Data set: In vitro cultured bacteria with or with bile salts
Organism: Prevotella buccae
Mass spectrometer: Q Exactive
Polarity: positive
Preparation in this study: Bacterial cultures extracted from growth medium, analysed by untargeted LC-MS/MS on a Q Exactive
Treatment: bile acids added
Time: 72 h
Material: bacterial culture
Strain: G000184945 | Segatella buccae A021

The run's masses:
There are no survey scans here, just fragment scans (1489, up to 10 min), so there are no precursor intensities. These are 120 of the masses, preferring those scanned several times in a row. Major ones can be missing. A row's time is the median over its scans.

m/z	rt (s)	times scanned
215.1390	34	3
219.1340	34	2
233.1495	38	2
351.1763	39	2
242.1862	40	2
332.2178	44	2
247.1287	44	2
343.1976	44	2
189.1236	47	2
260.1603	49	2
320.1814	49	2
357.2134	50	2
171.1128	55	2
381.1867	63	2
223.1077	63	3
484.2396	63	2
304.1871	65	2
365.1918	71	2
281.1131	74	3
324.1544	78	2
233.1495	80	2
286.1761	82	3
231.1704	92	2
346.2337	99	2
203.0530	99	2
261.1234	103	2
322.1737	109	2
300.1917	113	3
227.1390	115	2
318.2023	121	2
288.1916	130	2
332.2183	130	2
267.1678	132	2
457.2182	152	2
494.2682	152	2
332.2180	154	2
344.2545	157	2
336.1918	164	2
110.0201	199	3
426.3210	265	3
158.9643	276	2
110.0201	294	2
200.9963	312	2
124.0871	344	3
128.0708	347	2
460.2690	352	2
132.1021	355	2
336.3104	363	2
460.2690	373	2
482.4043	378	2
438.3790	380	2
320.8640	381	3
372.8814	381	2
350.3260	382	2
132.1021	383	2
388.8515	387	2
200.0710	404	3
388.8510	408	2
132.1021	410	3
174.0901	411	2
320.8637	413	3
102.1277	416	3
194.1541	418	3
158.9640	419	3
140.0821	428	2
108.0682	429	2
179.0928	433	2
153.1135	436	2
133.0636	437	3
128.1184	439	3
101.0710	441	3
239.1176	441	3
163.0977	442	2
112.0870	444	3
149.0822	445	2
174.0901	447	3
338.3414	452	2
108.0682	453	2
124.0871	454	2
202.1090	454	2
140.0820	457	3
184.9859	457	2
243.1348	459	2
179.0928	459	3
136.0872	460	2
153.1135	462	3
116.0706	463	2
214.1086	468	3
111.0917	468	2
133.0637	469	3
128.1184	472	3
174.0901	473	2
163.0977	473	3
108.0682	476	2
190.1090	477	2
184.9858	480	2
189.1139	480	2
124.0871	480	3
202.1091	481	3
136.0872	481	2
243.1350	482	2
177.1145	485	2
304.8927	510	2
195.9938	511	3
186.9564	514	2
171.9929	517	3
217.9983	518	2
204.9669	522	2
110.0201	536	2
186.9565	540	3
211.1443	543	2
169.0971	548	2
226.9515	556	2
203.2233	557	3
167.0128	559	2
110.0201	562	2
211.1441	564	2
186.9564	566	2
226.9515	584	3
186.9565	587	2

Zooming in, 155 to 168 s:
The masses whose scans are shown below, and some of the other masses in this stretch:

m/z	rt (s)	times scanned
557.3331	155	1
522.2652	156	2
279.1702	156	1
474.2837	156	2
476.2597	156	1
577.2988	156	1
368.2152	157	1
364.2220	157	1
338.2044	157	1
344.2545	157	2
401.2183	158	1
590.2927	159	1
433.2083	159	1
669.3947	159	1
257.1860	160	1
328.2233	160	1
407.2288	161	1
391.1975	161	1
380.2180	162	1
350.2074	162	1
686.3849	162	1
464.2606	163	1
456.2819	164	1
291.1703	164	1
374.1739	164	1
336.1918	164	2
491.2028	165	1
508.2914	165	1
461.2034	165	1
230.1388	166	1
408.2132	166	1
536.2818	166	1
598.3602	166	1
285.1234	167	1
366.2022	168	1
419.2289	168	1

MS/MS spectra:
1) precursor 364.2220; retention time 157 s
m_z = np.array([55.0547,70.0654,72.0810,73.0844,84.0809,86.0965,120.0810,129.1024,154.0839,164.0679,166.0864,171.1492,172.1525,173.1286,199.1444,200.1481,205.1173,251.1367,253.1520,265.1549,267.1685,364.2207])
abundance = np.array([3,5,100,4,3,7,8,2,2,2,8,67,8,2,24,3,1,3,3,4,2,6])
Likely Val-Val-Phe, CC(C)C(N)C(=O)NC(C(=O)NC(Cc1ccccc1)C(=O)O)C(C)C or a close isomer (C19H29N3O4, [M+H]+). Estimated probability 0.75. Class: Polypeptides.
Peak assignments:
- m/z 70.0654 C4H8N+
- m/z 72.0810 C4H10N+
- m/z 86.0965 C5H12N+
- m/z 120.0810 C8H10N+
- m/z 166.0864 C9H12NO2+
- m/z 171.1492 C9H19N2O+
- m/z 199.1444 C10H19N2O2+
- m/z 364.2207 C19H30N3O4+ precursor

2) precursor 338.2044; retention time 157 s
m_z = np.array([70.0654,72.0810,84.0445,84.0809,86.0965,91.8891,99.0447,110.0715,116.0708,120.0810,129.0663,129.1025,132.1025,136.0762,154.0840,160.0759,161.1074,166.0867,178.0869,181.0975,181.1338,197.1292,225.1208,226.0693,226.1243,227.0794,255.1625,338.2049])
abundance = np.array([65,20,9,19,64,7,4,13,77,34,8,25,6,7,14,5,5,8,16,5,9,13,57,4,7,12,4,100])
C15H29N3NaO4+; most likely C15H29N3O4 as [M+Na]+. No structure assigned. Estimated probability 0.82.
Peak assignments:
- m/z 70.0654 C4H8N+
- m/z 72.0810 C4H10N+
- m/z 84.0445 C4H6NO+
- m/z 84.0809 C5H10N+
- m/z 86.0965 C5H12N+
- m/z 99.0447 C5H7O2+
- m/z 110.0715 C5H8N3+
- m/z 116.0708 C5H10NO2+
- m/z 120.0810 C8H10N+
- m/z 129.0663 C5H9N2O2+
- m/z 129.1025 C6H13N2O+
- m/z 132.1025 C6H14NO2+
- m/z 136.0762 C8H10NO+
- m/z 154.0840 C6H13NNaO2+
- m/z 160.0759 C10H10NO+
- m/z 161.1074 C10H13N2+
- m/z 166.0867 C9H12NO2+
- m/z 178.0869 C10H12NO2+
- m/z 181.0975 C9H13N2O2+
- m/z 181.1338 C10H17N2O+
- m/z 197.1292 C10H17N2O2+
- m/z 225.1208 C9H18N2NaO3+
- m/z 338.2049 C15H29N3NaO4+ precursor

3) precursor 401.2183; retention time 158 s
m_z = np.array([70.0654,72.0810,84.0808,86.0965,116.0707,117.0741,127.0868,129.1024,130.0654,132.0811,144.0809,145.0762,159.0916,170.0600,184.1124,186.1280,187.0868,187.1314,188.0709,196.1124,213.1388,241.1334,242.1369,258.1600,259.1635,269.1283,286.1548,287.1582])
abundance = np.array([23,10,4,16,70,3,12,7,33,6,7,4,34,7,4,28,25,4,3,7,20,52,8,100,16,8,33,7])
Likely CC(C)C(NC(=O)C(N)Cc1c[nH]c2ccccc12)C(=O)N1CCCC1C(=O)O or a close isomer (C21H28N4O4, [M+H]+). Estimated probability 0.77. Class: Carboxylic acids and derivatives.
Peak assignments:
- m/z 70.0654 C4H8N+
- m/z 72.0810 C4H10N+
- m/z 86.0965 C5H12N+
- m/z 116.0707 C5H10NO2+
- m/z 127.0868 C6H11N2O+
- m/z 129.1024 C6H13N2O+
- m/z 130.0654 C9H8N+
- m/z 132.0811 C9H10N+
- m/z 144.0809 C10H10N+
- m/z 159.0916 C10H11N2+
- m/z 170.0600 C11H8NO+
- m/z 184.1124 C13H14N+
- m/z 186.1280 C13H16N+
- m/z 187.0868 C11H11N2O+
- m/z 196.1124 C14H14N+
- m/z 213.1388 C14H17N2+
- m/z 241.1334 C15H17N2O+
- m/z 258.1600 C15H20N3O+
- m/z 269.1283 C16H17N2O2+
- m/z 286.1548 C16H20N3O2+

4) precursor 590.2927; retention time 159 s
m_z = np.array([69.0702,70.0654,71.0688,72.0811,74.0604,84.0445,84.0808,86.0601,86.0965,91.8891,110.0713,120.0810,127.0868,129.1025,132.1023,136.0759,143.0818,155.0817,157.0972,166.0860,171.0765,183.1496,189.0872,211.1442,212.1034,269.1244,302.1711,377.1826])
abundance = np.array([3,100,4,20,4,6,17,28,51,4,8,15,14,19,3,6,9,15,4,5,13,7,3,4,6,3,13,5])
Best ion formula, uncertain: C27H40N7O8+. Estimated probability 0.55.
Peak assignments:
- m/z 70.0654 C4H8N+
- m/z 72.0811 C4H10N+
- m/z 84.0445 C4H6NO+
- m/z 84.0808 C5H10N+
- m/z 86.0601 C4H8NO+
- m/z 86.0965 C5H12N+
- m/z 110.0713 C5H8N3+
- m/z 120.0810 C8H10N+
- m/z 127.0868 C6H11N2O+
- m/z 129.1025 C6H13N2O+
- m/z 136.0759 C8H10NO+
- m/z 143.0818 C6H11N2O2+
- m/z 155.0817 C7H11N2O2+
- m/z 157.0972 C7H13N2O2+
- m/z 166.0860 C9H12NO2+
- m/z 171.0765 C7H11N2O3+
- m/z 183.1496 C10H19N2O+
- m/z 212.1034 C9H14N3O3+
- m/z 302.1711 C13H24N3O5+
- m/z 377.1826 C18H25N4O5+

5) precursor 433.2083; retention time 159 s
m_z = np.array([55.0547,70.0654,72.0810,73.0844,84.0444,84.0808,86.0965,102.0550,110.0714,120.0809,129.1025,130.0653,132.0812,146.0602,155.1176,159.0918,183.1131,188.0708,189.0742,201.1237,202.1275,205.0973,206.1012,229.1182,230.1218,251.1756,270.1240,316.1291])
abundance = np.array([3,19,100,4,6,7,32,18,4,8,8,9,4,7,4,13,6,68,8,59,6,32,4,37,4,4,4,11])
Tentatively CC(C)C(N)C(=O)NC(CCC(=O)O)C(=O)NC(Cc1c[nH]c2ccccc12)C(=O)O or a related isomer (C21H28N4O6, [M+H]+). Estimated probability 0.52. Class: Polypeptides.
Chance of each structure for C21H28N4O6 [M+H]+:
- CC(C)C(N)C(=O)NC(CCC(=O)O)C(=O)NC(Cc1c[nH]c2ccccc12)C(=O)O 0.34
- CC(C)C(NC(=O)C(N)CCC(=O)O)C(=O)NC(Cc1c[nH]c2ccccc12)C(=O)O 0.07
- something else 0.59
Peak assignments:
- m/z 70.0654 C4H8N+
- m/z 72.0810 C4H10N+
- m/z 84.0444 C4H6NO+
- m/z 84.0808 C5H10N+
- m/z 86.0965 C5H12N+
- m/z 102.0550 C4H8NO2+
- m/z 110.0714 C5H8N3+
- m/z 120.0809 C8H10N+
- m/z 129.1025 C6H13N2O+
- m/z 130.0653 C9H8N+
- m/z 132.0812 C9H10N+
- m/z 146.0602 C9H8NO+
- m/z 155.1176 C8H15N2O+
- m/z 159.0918 C10H11N2+
- m/z 183.1131 C9H15N2O2+
- m/z 188.0708 C11H10NO2+
- m/z 201.1237 C9H17N2O3+
- m/z 205.0973 C11H13N2O2+
- m/z 229.1182 C10H17N2O4+
- m/z 251.1756 C14H23N2O2+
- m/z 316.1291 C16H18N3O4+

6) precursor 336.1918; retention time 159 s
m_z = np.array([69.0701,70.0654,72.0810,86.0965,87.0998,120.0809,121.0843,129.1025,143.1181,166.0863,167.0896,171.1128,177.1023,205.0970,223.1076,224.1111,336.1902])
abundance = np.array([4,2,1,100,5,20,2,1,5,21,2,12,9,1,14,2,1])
Tentatively Ile-Gly-Phe, CCC(C)C(N)C(=O)NCC(=O)NC(Cc1ccccc1)C(=O)O or a related isomer (C17H25N3O4, [M+H]+). Estimated probability 0.61. Class: Polypeptides.
Peak assignments:
- m/z 69.0701 C5H9+
- m/z 86.0965 C5H12N+
- m/z 120.0809 C8H10N+
- m/z 143.1181 C7H15N2O+
- m/z 166.0863 C9H12NO2+
- m/z 171.1128 C8H15N2O2+
- m/z 177.1023 C10H13N2O+
- m/z 223.1076 C11H15N2O3+
- m/z 336.1902 C17H26N3O4+ precursor

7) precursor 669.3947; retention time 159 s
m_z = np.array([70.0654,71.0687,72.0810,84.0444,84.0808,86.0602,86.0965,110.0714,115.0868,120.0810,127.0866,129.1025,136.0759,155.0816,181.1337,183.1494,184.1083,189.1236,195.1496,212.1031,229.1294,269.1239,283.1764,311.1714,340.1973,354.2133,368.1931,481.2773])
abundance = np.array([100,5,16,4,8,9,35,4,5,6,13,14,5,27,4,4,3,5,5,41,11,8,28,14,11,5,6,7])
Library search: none. No confident formula. Small ions: 155.0816 C7H11N2O2+, 136.0759 C8H10NO+, 129.1025 C6H13N2O+, 127.0866 C6H11N2O+, 120.0810 C8H10N+, 115.0868 C5H11N2O+, 86.0965 C5H12N+, 86.0602 C4H8NO+, 84.0808 C5H10N+, 72.0810 C4H10N+, 70.0654 C4H8N+. Commonly read as 86.0965 (leucine or isoleucine immonium), 70.0654 (proline immonium), though other structures fit.

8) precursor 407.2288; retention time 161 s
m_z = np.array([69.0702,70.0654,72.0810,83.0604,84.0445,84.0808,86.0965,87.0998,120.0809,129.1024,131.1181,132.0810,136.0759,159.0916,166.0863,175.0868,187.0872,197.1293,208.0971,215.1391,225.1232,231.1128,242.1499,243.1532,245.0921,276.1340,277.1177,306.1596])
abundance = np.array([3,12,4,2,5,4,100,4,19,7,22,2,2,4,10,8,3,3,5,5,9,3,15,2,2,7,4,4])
Tentatively Leu-Gln-Phe, CC(C)CC(N)C(=O)NC(CCC(N)=O)C(=O)NC(Cc1ccccc1)C(=O)O or a related isomer (C20H30N4O5, [M+H]+). Estimated probability 0.52. Class: Polypeptides.
Peak assignments:
- m/z 70.0654 C4H8N+
- m/z 84.0445 C4H6NO+
- m/z 84.0808 C5H10N+
- m/z 86.0965 C5H12N+
- m/z 120.0809 C8H10N+
- m/z 129.1024 C6H13N2O+
- m/z 131.1181 C6H15N2O+
- m/z 166.0863 C9H12NO2+
- m/z 175.0868 C10H11N2O+
- m/z 208.0971 C11H14NO3+
- m/z 215.1391 C10H19N2O3+
- m/z 225.1232 C11H17N2O3+
- m/z 242.1499 C11H20N3O3+
- m/z 276.1340 C14H18N3O3+

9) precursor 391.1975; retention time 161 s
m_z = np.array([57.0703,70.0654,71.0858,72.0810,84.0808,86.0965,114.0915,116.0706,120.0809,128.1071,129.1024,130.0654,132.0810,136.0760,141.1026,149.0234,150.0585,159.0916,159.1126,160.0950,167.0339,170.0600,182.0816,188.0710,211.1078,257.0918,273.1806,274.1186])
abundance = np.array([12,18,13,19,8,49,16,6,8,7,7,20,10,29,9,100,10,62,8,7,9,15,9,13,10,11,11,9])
Best ion formula, uncertain: C19H27N4O5+. Estimated probability 0.50.
Peak assignments:
- m/z 57.0703 C4H9+
- m/z 70.0654 C4H8N+
- m/z 71.0858 C5H11+
- m/z 72.0810 C4H10N+
- m/z 84.0808 C5H10N+
- m/z 86.0965 C5H12N+
- m/z 114.0915 C6H12NO+
- m/z 116.0706 C5H10NO2+
- m/z 120.0809 C8H10N+
- m/z 128.1071 C7H14NO+
- m/z 129.1024 C6H13N2O+
- m/z 130.0654 C9H8N+
- m/z 132.0810 C9H10N+
- m/z 136.0760 C8H10NO+
- m/z 141.1026 C7H13N2O+
- m/z 149.0234 C8H5O3+
- m/z 159.0916 C10H11N2+
- m/z 159.1126 C7H15N2O2+
- m/z 167.0339 C8H7O4+
- m/z 170.0600 C11H8NO+
- m/z 182.0816 C9H12NO3+
- m/z 188.0710 C11H10NO2+
- m/z 211.1078 C10H15N2O3+
- m/z 257.0918 C14H13N2O3+
- m/z 274.1186 C14H16N3O3+

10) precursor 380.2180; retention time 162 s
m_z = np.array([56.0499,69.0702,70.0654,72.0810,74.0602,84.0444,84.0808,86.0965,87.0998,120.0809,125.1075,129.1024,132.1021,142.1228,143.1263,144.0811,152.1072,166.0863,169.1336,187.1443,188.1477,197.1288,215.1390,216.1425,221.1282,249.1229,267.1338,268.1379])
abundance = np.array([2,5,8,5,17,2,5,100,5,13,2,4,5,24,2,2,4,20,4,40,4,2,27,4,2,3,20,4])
Tentatively Ile-Thr-Phe, CCC(C)C(N)C(=O)NC(C(=O)NC(Cc1ccccc1)C(=O)O)C(C)O or a related isomer (C19H29N3O5, [M+H]+). Estimated probability 0.57.
Peak assignments:
- m/z 69.0702 C5H9+
- m/z 70.0654 C4H8N+
- m/z 72.0810 C4H10N+
- m/z 74.0602 C3H8NO+
- m/z 84.0808 C5H10N+
- m/z 86.0965 C5H12N+
- m/z 120.0809 C8H10N+
- m/z 129.1024 C6H13N2O+
- m/z 132.1021 C6H14NO2+
- m/z 142.1228 C8H16NO+
- m/z 152.1072 C9H14NO+
- m/z 166.0863 C9H12NO2+
- m/z 187.1443 C9H19N2O2+
- m/z 215.1390 C10H19N2O3+
- m/z 267.1338 C13H19N2O4+

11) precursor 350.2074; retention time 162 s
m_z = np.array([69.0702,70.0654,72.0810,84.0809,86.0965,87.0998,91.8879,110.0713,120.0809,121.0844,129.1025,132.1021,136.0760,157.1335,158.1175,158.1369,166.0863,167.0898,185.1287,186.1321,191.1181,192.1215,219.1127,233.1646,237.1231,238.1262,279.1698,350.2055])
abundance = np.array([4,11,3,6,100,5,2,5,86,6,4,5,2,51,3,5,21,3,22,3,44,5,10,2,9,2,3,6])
C18H28N3O4+; most likely C18H27N3O4 as [M+H]+. No structure assigned. Estimated probability 0.97.
Chance of each structure for C18H27N3O4 [M+H]+:
- Ala-Phe-Leu, CC(C)CC(NC(=O)C(Cc1ccccc1)NC(=O)C(C)N)C(=O)O 0.16
- Ala-Phe-Ile, CCC(C)C(NC(=O)C(Cc1ccccc1)NC(=O)C(C)N)C(=O)O 0.12
- something else 0.72
Peak assignments:
- m/z 70.0654 C4H8N+
- m/z 84.0809 C5H10N+
- m/z 86.0965 C5H12N+
- m/z 110.0713 C5H8N3+
- m/z 120.0809 C8H10N+
- m/z 129.1025 C6H13N2O+
- m/z 132.1021 C6H14NO2+
- m/z 157.1335 C8H17N2O+
- m/z 166.0863 C9H12NO2+
- m/z 185.1287 C9H17N2O2+
- m/z 191.1181 C11H15N2O+
- m/z 219.1127 C12H15N2O2+
- m/z 237.1231 C12H17N2O3+
- m/z 350.2055 C18H28N3O4+ precursor

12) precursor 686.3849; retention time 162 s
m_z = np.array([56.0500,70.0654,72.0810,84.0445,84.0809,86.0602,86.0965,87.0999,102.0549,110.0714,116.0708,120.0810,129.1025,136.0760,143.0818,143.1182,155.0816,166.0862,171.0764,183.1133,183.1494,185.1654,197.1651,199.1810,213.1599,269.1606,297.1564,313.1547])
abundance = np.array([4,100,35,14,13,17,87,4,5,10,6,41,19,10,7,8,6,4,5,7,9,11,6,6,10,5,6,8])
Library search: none. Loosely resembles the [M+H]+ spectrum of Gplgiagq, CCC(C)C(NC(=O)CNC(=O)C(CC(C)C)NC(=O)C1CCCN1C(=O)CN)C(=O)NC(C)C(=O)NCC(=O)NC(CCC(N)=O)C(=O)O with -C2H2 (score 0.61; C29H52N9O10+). Candidate ion formulas, none certain: C33H56N3O12+, score 0.51. Top candidate: [M+H]+ of C33H55N3O12. Under C33H56N3O12+: assigned ions: 313.1547 C18H21N2O3+, 269.1606 C11H25O7+, 213.1599 C11H21N2O2+, 199.1810 C11H23N2O+, 197.1651 C11H21N2O+, 185.1654 C10H21N2O+, 183.1494 C10H19N2O+, 183.1133 C9H15N2O2+, 171.0764 C7H11N2O3+, 166.0862 C9H12NO2+, 155.0816 C7H11N2O2+, 143.1182 C7H15N2O+, 143.0818 C6H11N2O2+, 136.0760 C8H10NO+, 129.1025 C6H13N2O+, 120.0810 C8H10N+, 116.0708 C5H10NO2+, 110.0714 C5H8N3+, 102.0549 C4H8NO2+, 86.0965 C5H12N+, 86.0602 C4H8NO+, 84.0809 C5H10N+, 84.0445 C4H6NO+, 72.0810 C4H10N+, 70.0654 C4H8N+, 56.0500 C3H6N+.

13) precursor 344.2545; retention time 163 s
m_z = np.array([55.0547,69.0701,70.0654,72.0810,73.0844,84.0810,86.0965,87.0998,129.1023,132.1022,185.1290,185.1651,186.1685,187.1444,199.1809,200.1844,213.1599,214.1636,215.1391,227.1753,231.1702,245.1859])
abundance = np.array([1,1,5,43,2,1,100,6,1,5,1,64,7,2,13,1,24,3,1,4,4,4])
C17H34N3O4+; most likely C17H33N3O4 as [M+H]+. No structure assigned. Estimated probability 0.99.
Chance of each structure for C17H33N3O4 [M+H]+:
- Val-Ile-Ile, CCC(C)C(NC(=O)C(NC(=O)C(N)C(C)C)C(C)CC)C(=O)O 0.06
- Val-Ile-Leu, CCC(C)C(NC(=O)C(N)C(C)C)C(=O)NC(CC(C)C)C(=O)O 0.04
- Val-Leu-Ile, CCC(C)C(NC(=O)C(CC(C)C)NC(=O)C(N)C(C)C)C(=O)O 0.03
- something else 0.87
Peak assignments:
- m/z 70.0654 C4H8N+
- m/z 72.0810 C4H10N+
- m/z 86.0965 C5H12N+
- m/z 132.1022 C6H14NO2+
- m/z 185.1651 C10H21N2O+
- m/z 199.1809 C11H23N2O+
- m/z 213.1599 C11H21N2O2+
- m/z 231.1702 C11H23N2O3+
- m/z 245.1859 C12H25N2O3+ (loss of C5H9NO)

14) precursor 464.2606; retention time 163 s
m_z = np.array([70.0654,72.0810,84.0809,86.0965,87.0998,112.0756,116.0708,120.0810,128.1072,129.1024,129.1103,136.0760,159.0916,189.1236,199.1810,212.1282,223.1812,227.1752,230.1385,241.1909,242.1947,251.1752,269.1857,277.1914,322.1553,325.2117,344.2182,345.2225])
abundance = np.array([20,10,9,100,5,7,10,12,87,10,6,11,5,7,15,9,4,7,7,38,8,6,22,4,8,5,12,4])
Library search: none. Candidate ion formulas, none certain: C20H38N3O9+, score 0.18. Small ions: 159.0916 C10H11N2+, 136.0760 C8H10NO+, 129.1024 C6H13N2O+, 128.1072 C7H14NO+, 120.0810 C8H10N+, 116.0708 C5H10NO2+, 112.0756 C6H10NO+, 86.0965 C5H12N+, 84.0809 C5H10N+, 72.0810 C4H10N+, 70.0654 C4H8N+. Commonly read as 86.0965 (leucine or isoleucine immonium), 70.0654 (proline immonium), though other structures fit.

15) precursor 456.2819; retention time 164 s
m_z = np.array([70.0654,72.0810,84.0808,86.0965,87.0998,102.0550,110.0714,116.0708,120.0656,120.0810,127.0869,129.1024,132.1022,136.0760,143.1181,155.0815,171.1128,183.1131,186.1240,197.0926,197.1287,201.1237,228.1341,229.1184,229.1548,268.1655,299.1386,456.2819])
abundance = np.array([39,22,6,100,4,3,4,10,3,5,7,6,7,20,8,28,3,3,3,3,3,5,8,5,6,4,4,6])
C21H38N5O6+; most likely C21H37N5O6 as [M+H]+. No structure assigned. Estimated probability 0.81.
Peak assignments:
- m/z 70.0654 C4H8N+
- m/z 72.0810 C4H10N+
- m/z 84.0808 C5H10N+
- m/z 86.0965 C5H12N+
- m/z 110.0714 C5H8N3+
- m/z 116.0708 C5H10NO2+
- m/z 120.0810 C8H10N+
- m/z 127.0869 C6H11N2O+
- m/z 129.1024 C6H13N2O+
- m/z 132.1022 C6H14NO2+
- m/z 136.0760 C8H10NO+
- m/z 143.1181 C7H15N2O+
- m/z 155.0815 C7H11N2O2+
- m/z 201.1237 C9H17N2O3+
- m/z 228.1341 C10H18N3O3+
- m/z 229.1184 C10H17N2O4+
- m/z 229.1548 C11H21N2O3+
- m/z 268.1655 C13H22N3O3+
- m/z 456.2819 C21H38N5O6+ precursor

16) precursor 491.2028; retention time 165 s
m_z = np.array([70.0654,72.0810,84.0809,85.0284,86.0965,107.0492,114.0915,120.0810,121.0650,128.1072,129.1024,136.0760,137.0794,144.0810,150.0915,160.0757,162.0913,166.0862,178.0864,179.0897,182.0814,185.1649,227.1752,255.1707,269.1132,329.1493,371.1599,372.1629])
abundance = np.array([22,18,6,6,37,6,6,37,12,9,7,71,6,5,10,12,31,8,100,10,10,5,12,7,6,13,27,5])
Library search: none. Candidate ion formulas, none certain: C24H31N2O9+, score 0.39; C25H35N2O4S2+, score 0.12. Losses from the precursor: C6H10O5 to 329.1493. Small ions: 150.0915 C9H12NO+, 144.0810 C10H10N+, 136.0760 C8H10NO+, 129.1024 C6H13N2O+, 128.1072 C7H14NO+, 121.0650 C8H9O+, 120.0810 C8H10N+, 114.0915 C6H12NO+, 107.0492 C7H7O+, 86.0965 C5H12N+, 85.0284 C4H5O2+, 84.0809 C5H10N+, 72.0810 C4H10N+, 70.0654 C4H8N+. Commonly read as 136.0760 (tyrosine immonium), 120.0810 (phenylalanine immonium), 86.0965 (leucine or isoleucine immonium), though other structures fit.

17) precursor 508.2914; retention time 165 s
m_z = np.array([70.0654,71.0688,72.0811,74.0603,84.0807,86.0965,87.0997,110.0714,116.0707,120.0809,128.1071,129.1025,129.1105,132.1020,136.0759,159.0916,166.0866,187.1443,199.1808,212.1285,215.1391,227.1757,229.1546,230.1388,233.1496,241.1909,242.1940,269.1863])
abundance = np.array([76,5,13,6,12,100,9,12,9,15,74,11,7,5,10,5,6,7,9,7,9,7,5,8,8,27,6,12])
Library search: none. Candidate ion formulas, none certain: C28H38N5O4+, score 0.21. Small ions: 166.0866 C9H12NO2+, 159.0916 C10H11N2+, 136.0759 C8H10NO+, 129.1025 C6H13N2O+, 128.1071 C7H14NO+, 120.0809 C8H10N+, 116.0707 C5H10NO2+, 110.0714 C5H8N3+, 86.0965 C5H12N+, 84.0807 C5H10N+, 74.0603 C3H8NO+, 72.0811 C4H10N+, 70.0654 C4H8N+. Commonly read as 120.0809 (phenylalanine immonium), 86.0965 (leucine or isoleucine immonium), 70.0654 (proline immonium), though other structures fit.

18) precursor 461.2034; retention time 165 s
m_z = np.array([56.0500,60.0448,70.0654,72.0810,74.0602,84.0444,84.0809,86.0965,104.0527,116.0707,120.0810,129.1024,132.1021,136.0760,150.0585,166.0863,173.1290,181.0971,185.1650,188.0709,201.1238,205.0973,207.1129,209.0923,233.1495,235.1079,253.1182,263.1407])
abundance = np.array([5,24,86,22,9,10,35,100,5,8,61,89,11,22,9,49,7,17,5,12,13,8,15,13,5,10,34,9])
C22H29N4O7+; most likely C22H28N4O7 as [M+H]+. No structure assigned. Estimated probability 0.77.
Peak assignments:
- m/z 56.0500 C3H6N+
- m/z 60.0448 C2H6NO+
- m/z 70.0654 C4H8N+
- m/z 72.0810 C4H10N+
- m/z 74.0602 C3H8NO+
- m/z 84.0444 C4H6NO+
- m/z 84.0809 C5H10N+
- m/z 86.0965 C5H12N+
- m/z 116.0707 C5H10NO2+
- m/z 120.0810 C8H10N+
- m/z 129.1024 C6H13N2O+
- m/z 132.1021 C6H14NO2+
- m/z 136.0760 C8H10NO+
- m/z 166.0863 C9H12NO2+
- m/z 173.1290 C8H17N2O2+
- m/z 181.0971 C9H13N2O2+
- m/z 185.1650 C10H21N2O+
- m/z 188.0709 C11H10NO2+
- m/z 201.1238 C9H17N2O3+
- m/z 205.0973 C11H13N2O2+
- m/z 207.1129 C11H15N2O2+
- m/z 209.0923 C10H13N2O3+
- m/z 233.1495 C10H21N2O4+
- m/z 235.1079 C12H15N2O3+
- m/z 253.1182 C12H17N2O4+

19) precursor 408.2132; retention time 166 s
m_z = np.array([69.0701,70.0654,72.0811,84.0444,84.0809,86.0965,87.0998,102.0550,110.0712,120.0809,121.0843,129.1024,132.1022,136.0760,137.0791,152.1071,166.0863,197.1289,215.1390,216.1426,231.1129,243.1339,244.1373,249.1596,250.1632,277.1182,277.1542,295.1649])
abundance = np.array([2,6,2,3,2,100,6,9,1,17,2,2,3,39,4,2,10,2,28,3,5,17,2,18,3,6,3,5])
C20H30N3O6+; most likely C20H29N3O6 as [M+H]+. No structure assigned. Estimated probability 0.98. Class: Polypeptides.
Chance of each structure for C20H29N3O6 [M+H]+:
- Glu-Leu-Phe, CC(C)CC(NC(=O)C(N)CCC(=O)O)C(=O)NC(Cc1ccccc1)C(=O)O 0.08
- Glu-Ile-Phe, CCC(C)C(NC(=O)C(N)CCC(=O)O)C(=O)NC(Cc1ccccc1)C(=O)O 0.03
- something else 0.89
Peak assignments:
- m/z 70.0654 C4H8N+
- m/z 86.0965 C5H12N+
- m/z 102.0550 C4H8NO2+
- m/z 120.0809 C8H10N+
- m/z 136.0760 C8H10NO+
- m/z 166.0863 C9H12NO2+
- m/z 215.1390 C10H19N2O3+
- m/z 231.1129 C13H15N2O2+
- m/z 243.1339 C11H19N2O4+
- m/z 249.1596 C14H21N2O2+
- m/z 277.1182 C14H17N2O4+
- m/z 295.1649 C15H23N2O4+

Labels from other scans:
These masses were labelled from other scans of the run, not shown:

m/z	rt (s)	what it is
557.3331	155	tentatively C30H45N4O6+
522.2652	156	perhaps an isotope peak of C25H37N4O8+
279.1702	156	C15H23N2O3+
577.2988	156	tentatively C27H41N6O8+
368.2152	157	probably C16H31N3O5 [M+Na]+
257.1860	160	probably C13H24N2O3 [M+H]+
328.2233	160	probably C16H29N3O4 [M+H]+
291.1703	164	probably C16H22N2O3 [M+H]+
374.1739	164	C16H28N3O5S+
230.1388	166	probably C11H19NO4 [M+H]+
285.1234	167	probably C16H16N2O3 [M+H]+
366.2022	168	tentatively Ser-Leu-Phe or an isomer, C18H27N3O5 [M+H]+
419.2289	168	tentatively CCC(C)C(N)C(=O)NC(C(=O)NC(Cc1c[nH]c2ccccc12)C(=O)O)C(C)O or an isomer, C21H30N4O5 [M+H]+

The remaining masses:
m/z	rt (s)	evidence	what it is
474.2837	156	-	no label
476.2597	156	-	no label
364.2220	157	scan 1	likely Val-Val-Phe or an isomer, C19H29N3O4 [M+H]+
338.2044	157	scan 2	probably C15H29N3O4 [M+Na]+
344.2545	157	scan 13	probably C17H33N3O4 [M+H]+
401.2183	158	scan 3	likely CC(C)C(NC(=O)C(N)Cc1c[nH]c2ccccc12)C(=O)N1CCCC1C(=O)O or an isomer, C21H28N4O4 [M+H]+
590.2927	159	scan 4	tentatively C27H40N7O8+
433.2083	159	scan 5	tentatively CC(C)C(N)C(=O)NC(CCC(=O)O)C(=O)NC(Cc1c[nH]c2ccccc12)C(=O)O or an isomer, C21H28N4O6 [M+H]+
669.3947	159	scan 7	no label
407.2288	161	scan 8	tentatively Leu-Gln-Phe or an isomer, C20H30N4O5 [M+H]+
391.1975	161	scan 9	tentatively C19H27N4O5+
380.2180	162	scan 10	tentatively Ile-Thr-Phe or an isomer, C19H29N3O5 [M+H]+
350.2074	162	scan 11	probably C18H27N3O4 [M+H]+
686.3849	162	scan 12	no label
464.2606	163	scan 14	no label
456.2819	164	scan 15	probably C21H37N5O6 [M+H]+
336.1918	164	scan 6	tentatively Ile-Gly-Phe or an isomer, C17H25N3O4 [M+H]+
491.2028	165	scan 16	no label
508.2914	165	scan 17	no label
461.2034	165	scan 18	probably C22H28N4O7 [M+H]+
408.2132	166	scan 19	probably C20H29N3O6 [M+H]+
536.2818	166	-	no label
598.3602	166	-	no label